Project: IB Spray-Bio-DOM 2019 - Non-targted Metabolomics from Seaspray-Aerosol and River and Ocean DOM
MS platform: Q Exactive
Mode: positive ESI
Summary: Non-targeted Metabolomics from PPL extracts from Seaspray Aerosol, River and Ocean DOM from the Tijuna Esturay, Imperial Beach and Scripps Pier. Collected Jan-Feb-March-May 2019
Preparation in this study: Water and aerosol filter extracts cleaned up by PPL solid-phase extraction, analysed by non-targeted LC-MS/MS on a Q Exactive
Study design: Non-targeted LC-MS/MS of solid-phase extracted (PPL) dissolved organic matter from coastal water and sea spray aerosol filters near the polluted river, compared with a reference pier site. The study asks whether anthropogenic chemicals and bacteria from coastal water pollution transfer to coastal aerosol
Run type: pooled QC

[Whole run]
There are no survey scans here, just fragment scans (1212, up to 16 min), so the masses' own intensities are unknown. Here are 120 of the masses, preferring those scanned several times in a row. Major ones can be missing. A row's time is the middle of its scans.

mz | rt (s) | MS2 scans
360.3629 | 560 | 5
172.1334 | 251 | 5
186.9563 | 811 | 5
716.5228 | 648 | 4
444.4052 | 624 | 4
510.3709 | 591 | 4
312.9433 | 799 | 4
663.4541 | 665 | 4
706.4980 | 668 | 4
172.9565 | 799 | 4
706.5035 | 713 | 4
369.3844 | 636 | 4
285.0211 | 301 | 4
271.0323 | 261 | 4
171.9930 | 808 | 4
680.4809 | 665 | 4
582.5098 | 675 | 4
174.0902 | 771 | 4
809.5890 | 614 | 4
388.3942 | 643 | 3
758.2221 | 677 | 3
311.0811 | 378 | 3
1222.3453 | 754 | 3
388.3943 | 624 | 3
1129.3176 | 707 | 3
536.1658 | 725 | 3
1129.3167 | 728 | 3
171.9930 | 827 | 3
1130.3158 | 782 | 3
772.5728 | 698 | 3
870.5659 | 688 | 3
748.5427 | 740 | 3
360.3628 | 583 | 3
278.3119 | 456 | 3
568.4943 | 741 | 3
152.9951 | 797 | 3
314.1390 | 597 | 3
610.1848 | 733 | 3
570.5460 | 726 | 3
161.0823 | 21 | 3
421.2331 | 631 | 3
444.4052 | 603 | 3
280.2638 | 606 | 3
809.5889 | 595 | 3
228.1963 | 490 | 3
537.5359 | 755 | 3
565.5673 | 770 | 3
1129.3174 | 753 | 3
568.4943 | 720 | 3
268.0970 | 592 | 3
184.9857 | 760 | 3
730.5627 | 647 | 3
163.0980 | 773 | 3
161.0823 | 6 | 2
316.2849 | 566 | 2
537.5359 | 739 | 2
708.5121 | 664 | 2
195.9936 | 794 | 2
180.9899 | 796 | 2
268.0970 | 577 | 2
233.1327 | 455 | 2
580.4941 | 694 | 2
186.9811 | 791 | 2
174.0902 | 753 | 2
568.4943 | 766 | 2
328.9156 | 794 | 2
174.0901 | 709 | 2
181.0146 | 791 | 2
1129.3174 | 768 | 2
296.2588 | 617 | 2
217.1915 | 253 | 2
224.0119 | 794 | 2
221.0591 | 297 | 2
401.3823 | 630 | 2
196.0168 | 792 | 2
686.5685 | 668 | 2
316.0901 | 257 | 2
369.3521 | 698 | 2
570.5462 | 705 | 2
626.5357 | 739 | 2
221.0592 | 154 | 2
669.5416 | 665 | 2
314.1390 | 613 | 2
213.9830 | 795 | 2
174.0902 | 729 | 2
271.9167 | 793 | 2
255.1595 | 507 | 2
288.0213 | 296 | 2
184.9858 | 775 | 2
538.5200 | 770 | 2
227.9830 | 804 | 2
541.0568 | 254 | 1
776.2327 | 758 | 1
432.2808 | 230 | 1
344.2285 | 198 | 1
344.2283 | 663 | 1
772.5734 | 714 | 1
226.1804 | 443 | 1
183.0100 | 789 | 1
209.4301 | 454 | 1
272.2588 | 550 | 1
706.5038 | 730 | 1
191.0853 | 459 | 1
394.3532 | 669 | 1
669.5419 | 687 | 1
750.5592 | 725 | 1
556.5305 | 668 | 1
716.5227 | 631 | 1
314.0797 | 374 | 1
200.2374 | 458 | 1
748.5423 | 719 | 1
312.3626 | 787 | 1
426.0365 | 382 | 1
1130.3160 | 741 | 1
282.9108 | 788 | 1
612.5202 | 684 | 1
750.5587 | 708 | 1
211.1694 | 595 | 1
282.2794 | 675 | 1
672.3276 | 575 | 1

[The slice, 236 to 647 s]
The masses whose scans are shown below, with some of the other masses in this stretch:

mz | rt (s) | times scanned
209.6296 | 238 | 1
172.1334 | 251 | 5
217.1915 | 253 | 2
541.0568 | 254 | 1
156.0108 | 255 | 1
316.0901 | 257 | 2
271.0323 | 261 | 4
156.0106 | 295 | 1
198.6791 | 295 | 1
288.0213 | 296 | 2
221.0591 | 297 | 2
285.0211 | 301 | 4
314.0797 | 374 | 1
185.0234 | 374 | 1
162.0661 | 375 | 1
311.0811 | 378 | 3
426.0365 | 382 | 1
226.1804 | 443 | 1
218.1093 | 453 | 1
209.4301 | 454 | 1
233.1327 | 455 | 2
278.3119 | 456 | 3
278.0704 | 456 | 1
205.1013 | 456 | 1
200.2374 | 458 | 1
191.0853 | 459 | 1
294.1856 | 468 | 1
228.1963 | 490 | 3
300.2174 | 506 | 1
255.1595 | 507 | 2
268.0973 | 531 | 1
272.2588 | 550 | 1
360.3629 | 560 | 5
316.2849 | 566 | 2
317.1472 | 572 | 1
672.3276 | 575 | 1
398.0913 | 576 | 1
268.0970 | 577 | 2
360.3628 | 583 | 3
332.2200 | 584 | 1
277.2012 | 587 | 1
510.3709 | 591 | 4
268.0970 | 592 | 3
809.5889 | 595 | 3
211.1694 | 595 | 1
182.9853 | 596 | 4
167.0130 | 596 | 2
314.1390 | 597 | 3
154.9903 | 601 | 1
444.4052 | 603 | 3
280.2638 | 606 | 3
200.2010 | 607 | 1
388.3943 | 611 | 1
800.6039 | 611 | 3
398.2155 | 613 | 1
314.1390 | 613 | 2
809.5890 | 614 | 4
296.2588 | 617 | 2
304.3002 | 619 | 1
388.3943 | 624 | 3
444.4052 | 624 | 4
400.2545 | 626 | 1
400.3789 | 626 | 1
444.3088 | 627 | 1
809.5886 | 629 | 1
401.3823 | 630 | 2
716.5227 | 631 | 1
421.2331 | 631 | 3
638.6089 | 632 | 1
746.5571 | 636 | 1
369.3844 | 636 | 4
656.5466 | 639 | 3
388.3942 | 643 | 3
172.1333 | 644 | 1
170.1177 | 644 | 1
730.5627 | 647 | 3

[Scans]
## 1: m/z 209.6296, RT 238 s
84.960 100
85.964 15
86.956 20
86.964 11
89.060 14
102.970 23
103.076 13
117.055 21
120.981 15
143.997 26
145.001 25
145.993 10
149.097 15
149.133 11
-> Unassigned.

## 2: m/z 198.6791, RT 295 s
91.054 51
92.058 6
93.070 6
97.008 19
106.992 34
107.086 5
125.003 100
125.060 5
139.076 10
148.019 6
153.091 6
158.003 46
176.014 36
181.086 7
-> No annotation.

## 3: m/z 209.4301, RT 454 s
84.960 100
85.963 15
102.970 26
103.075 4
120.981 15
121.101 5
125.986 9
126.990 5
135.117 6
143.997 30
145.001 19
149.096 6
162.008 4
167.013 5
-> No confident match or formula.

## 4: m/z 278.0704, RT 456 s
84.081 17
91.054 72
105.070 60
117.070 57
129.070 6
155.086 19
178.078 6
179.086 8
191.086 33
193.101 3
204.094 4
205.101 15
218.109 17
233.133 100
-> Small ions: 129.070 C10H9+, 117.070 C9H9+, 105.070 C8H9+, 91.054 C7H7+, 84.081 C5H10N+.

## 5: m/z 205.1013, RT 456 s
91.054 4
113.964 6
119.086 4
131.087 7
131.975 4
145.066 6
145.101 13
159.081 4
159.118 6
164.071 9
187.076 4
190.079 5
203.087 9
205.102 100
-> Best ion formula, uncertain: C16H13+.

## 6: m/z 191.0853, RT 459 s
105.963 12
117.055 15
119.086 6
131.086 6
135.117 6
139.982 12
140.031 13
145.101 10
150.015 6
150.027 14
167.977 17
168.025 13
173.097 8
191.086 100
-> Ion formula C15H11+; adduct and structure open. Possibly formed in the source.

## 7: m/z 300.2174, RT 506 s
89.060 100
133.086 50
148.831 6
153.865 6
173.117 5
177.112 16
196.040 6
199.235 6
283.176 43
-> Best ion formula, uncertain: C16H30NO4+. A better scan would help confirm this.

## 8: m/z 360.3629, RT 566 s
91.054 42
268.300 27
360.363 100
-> Assigned product ions: 268.300 C18H38N+, 91.054 C7H7+. [M]+ of C25H46N: Cetalkonium, CCCCCCCCCCCCCCCC[N+](C)(C)Cc1ccccc1, or an isomer much like it. Likely class: Benzene and substituted derivatives.

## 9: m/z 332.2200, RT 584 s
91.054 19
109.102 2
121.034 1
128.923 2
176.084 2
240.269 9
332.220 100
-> Ion formula C18H31NNaO3+; adduct and structure open. Another ion of the same compound would help confirm this.

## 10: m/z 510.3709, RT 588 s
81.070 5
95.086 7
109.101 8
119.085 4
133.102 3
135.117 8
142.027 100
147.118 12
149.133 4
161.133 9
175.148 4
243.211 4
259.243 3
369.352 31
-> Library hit: CC(C)CCCC(C)C1CCC2C3CC=C4CC(OP(=O)(O)OCCN)CCC4(C)C3CCC12C; C29H52NO4P; [M+H]+.

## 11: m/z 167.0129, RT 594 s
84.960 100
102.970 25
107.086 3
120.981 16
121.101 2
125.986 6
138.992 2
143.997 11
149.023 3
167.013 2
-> Likely inorganic or metal-containing ion.

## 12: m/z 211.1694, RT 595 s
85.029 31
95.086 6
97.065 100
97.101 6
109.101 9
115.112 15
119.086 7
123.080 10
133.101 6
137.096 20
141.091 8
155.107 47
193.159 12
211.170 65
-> Peaks explained: 155.107 C9H15O2+, 137.096 C9H13O+, 97.065 C6H9O+, 85.029 C4H5O2+. Ion formula C13H23O2+; adduct and structure open.

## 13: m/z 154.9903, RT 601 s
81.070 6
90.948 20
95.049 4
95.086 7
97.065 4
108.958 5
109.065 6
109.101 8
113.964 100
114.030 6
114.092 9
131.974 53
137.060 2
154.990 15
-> Likely iron adduct ion: FeC4H7N2O+.

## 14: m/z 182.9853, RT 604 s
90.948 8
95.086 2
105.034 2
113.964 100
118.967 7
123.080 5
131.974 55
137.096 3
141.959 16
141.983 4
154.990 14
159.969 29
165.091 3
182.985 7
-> Likely inorganic or metal-containing ion. A better scan would help confirm this.

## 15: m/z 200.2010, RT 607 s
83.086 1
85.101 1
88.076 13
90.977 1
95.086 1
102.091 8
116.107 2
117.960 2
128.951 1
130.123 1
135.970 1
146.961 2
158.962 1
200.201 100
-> Fragments: 116.107 C6H14NO+, 102.091 C5H12NO+, 88.076 C4H10NO+. Ion C12H26NO+, likely [M+H]+ of C12H25NO; structure open.
Structure candidates for C12H25NO [M+H]+, most likely first:
Dodecanamide, CCCCCCCCCCCC(N)=O: 44%
N,N-Dimethyldecanamide, CCCCCCCCCC(=O)N(C)C: 5%
none of these: 51%

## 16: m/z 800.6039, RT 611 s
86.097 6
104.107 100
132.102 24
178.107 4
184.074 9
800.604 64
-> Best ion formula, uncertain: C48H82NO8+.

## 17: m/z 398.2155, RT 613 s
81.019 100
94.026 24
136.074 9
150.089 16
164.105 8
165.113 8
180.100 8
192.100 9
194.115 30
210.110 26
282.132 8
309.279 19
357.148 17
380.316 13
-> Best ion formula, uncertain: C18H33NNaO7+. Another ion of the same compound would help confirm this.

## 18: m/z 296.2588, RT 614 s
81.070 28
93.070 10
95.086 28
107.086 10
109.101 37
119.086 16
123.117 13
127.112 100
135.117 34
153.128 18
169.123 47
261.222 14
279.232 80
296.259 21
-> Ion formula C18H34NO2+; adduct and structure open.

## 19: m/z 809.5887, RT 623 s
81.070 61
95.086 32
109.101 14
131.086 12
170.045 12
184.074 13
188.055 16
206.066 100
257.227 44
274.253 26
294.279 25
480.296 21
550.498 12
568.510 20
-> Small ions: 170.045 C7H8NO4+, 131.086 C10H11+, 109.101 C8H13+, 95.086 C7H11+, 81.070 C6H9+.

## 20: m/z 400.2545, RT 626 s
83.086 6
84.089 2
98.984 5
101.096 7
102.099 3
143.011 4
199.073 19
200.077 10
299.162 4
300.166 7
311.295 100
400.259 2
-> Ion formula C18H40O7P+; adduct and structure open. What was isolated is the M+1 isotope of that ion.

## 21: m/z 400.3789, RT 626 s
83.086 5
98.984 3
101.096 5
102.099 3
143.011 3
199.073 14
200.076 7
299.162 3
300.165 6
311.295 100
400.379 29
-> [M]+ of C24H50NO3; a weak lead is 2-hydroxyethyl-dimethyl-(2-octadecanoyloxyethyl)azanium, CCCCCCCCCCCCCCCCCC(=O)OCC[N+](C)(C)CCO or something close to it.

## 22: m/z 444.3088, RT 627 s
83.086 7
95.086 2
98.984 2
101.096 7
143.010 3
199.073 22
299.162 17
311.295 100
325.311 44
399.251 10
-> Best ion formula, uncertain: C20H47NO7P+. A better scan would help confirm this.

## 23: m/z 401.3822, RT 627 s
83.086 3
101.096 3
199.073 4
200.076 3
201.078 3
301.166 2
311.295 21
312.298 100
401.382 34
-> Ion formula C24H50NO3+; adduct and structure open. What was isolated is the M+1 isotope of that ion.

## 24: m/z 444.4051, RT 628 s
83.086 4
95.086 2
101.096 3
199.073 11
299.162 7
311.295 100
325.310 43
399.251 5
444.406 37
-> Peaks explained: 325.310 C21H41O2+, 311.295 C20H39O2+. Best ion formula, uncertain: C26H54NO4+.

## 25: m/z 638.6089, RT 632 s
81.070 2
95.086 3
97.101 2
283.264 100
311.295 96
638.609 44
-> Ion formula C40H80NO4+; adduct and structure open.

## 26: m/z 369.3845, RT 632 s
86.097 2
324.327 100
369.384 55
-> Neutral losses: C2H7N to 324.327. [M+H]+ of C23H48N2O; probably Stearamidopropyl dimethylamine, CCCCCCCCCCCCCCCCCC(=O)NCCCN(C)C or a near isomer. Likely class: Fatty Acyls.

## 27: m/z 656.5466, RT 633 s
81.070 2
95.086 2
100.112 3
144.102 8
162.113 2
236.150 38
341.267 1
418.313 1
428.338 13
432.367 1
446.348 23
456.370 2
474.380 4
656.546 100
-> [M+H]+ of DGTS 28:0, C38H73NO7 (rule-based lipid annotation).

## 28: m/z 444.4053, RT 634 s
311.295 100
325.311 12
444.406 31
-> Best ion formula, uncertain: C26H54NO4+.

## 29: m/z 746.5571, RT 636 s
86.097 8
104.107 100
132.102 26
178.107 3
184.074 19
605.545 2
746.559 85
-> Ion C44H76NO8+, likely [M+H]+ of C44H75NO8; structure open. Likely class: Glycerolipids.

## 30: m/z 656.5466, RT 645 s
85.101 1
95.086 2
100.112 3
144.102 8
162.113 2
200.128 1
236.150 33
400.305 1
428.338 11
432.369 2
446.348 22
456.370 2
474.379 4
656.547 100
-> Fragment formulas: 474.379 C26H52NO6+, 446.348 C24H48NO6+, 428.338 C24H46NO5+, 236.150 C10H22NO5+, 144.102 C7H14NO2+, 100.112 C6H14N+. Lipid: DGTS 28:0 (C38H73NO7, [M+H]+).

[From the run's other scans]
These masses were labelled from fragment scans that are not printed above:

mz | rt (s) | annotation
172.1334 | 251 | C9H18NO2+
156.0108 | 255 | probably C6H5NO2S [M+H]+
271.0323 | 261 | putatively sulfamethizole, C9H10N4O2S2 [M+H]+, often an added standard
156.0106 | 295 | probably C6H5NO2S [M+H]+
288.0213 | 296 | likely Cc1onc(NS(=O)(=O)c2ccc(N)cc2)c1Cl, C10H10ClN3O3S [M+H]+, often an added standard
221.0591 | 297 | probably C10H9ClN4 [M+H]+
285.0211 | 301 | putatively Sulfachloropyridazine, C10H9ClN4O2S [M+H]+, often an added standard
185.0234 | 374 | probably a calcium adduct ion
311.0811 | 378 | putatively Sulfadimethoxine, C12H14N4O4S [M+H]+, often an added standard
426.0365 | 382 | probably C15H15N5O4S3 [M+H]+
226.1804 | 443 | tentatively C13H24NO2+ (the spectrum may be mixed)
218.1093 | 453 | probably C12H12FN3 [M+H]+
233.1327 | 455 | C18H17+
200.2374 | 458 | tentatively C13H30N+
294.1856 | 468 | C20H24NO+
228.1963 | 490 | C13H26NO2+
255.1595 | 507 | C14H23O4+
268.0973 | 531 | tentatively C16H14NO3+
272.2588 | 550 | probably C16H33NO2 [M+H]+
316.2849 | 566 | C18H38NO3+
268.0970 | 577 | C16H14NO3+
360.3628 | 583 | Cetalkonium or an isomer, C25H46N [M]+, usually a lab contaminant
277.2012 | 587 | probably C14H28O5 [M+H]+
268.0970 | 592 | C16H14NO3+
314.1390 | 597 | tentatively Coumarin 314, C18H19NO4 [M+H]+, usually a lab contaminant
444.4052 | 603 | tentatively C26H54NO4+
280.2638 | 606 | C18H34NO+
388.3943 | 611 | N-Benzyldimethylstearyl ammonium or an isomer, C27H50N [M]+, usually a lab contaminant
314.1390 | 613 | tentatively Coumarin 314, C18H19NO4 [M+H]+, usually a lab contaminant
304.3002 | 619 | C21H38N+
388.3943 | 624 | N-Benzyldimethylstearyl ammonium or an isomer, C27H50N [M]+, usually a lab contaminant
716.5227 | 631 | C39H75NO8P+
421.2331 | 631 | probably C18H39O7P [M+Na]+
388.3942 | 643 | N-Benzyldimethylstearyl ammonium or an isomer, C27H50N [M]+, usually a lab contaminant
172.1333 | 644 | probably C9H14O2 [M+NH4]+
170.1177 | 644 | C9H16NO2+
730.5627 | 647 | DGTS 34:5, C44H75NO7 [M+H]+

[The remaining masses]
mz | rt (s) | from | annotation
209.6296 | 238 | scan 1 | not assigned
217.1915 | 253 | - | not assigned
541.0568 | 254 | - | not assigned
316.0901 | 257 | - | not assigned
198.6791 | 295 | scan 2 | not assigned
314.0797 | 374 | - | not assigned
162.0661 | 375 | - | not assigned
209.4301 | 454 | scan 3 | not assigned
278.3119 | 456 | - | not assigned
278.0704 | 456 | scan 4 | not assigned
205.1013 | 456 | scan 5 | tentatively C16H13+
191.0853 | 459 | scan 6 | probably C15H11+
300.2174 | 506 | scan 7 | tentatively C16H30NO4+
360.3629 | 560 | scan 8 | Cetalkonium or an isomer, C25H46N [M]+, usually a lab contaminant
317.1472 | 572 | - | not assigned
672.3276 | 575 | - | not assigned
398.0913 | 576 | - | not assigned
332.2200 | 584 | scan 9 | probably C18H31NNaO3+
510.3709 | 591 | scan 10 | putatively CC(C)CCCC(C)C1CCC2C3CC=C4CC(OP(=O)(O)OCCN)CCC4(C)C3CCC12C, C29H52NO4P [M+H]+
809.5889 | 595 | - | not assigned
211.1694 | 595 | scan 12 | C13H23O2+
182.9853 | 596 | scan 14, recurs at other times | probably an inorganic or metal-containing ion (perhaps background, or a peak's tail)
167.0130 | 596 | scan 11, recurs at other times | probably an inorganic or metal-containing ion (perhaps background, or a peak's tail)
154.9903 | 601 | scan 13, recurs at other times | probably an iron adduct ion (perhaps background, or a peak's tail)
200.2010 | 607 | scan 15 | probably C12H25NO [M+H]+
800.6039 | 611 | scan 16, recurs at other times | tentatively C48H82NO8+ (perhaps background, or a peak's tail)
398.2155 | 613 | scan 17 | tentatively C18H33NNaO7+
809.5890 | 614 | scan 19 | not assigned
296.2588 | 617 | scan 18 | C18H34NO2+
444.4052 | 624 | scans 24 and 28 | tentatively C26H54NO4+
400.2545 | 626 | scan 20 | perhaps an isotope peak of C18H40O7P+
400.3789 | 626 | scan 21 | tentatively 2-hydroxyethyl-dimethyl-(2-octadecanoyloxyethyl)azanium or an isomer, C24H50NO3 [M]+, usually a lab contaminant
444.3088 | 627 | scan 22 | tentatively C20H47NO7P+
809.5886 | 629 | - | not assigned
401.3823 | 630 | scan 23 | perhaps an isotope peak of C24H50NO3+
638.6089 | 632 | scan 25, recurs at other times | C40H80NO4+ (perhaps background, or a peak's tail)
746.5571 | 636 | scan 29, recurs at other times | probably C44H75NO8 [M+H]+ (perhaps background, or a peak's tail)
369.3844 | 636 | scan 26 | likely Stearamidopropyl dimethylamine or an isomer, C23H48N2O [M+H]+, usually a lab contaminant
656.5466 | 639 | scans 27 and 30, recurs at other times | DGTS 28:0, C38H73NO7 [M+H]+ (perhaps background, or a peak's tail)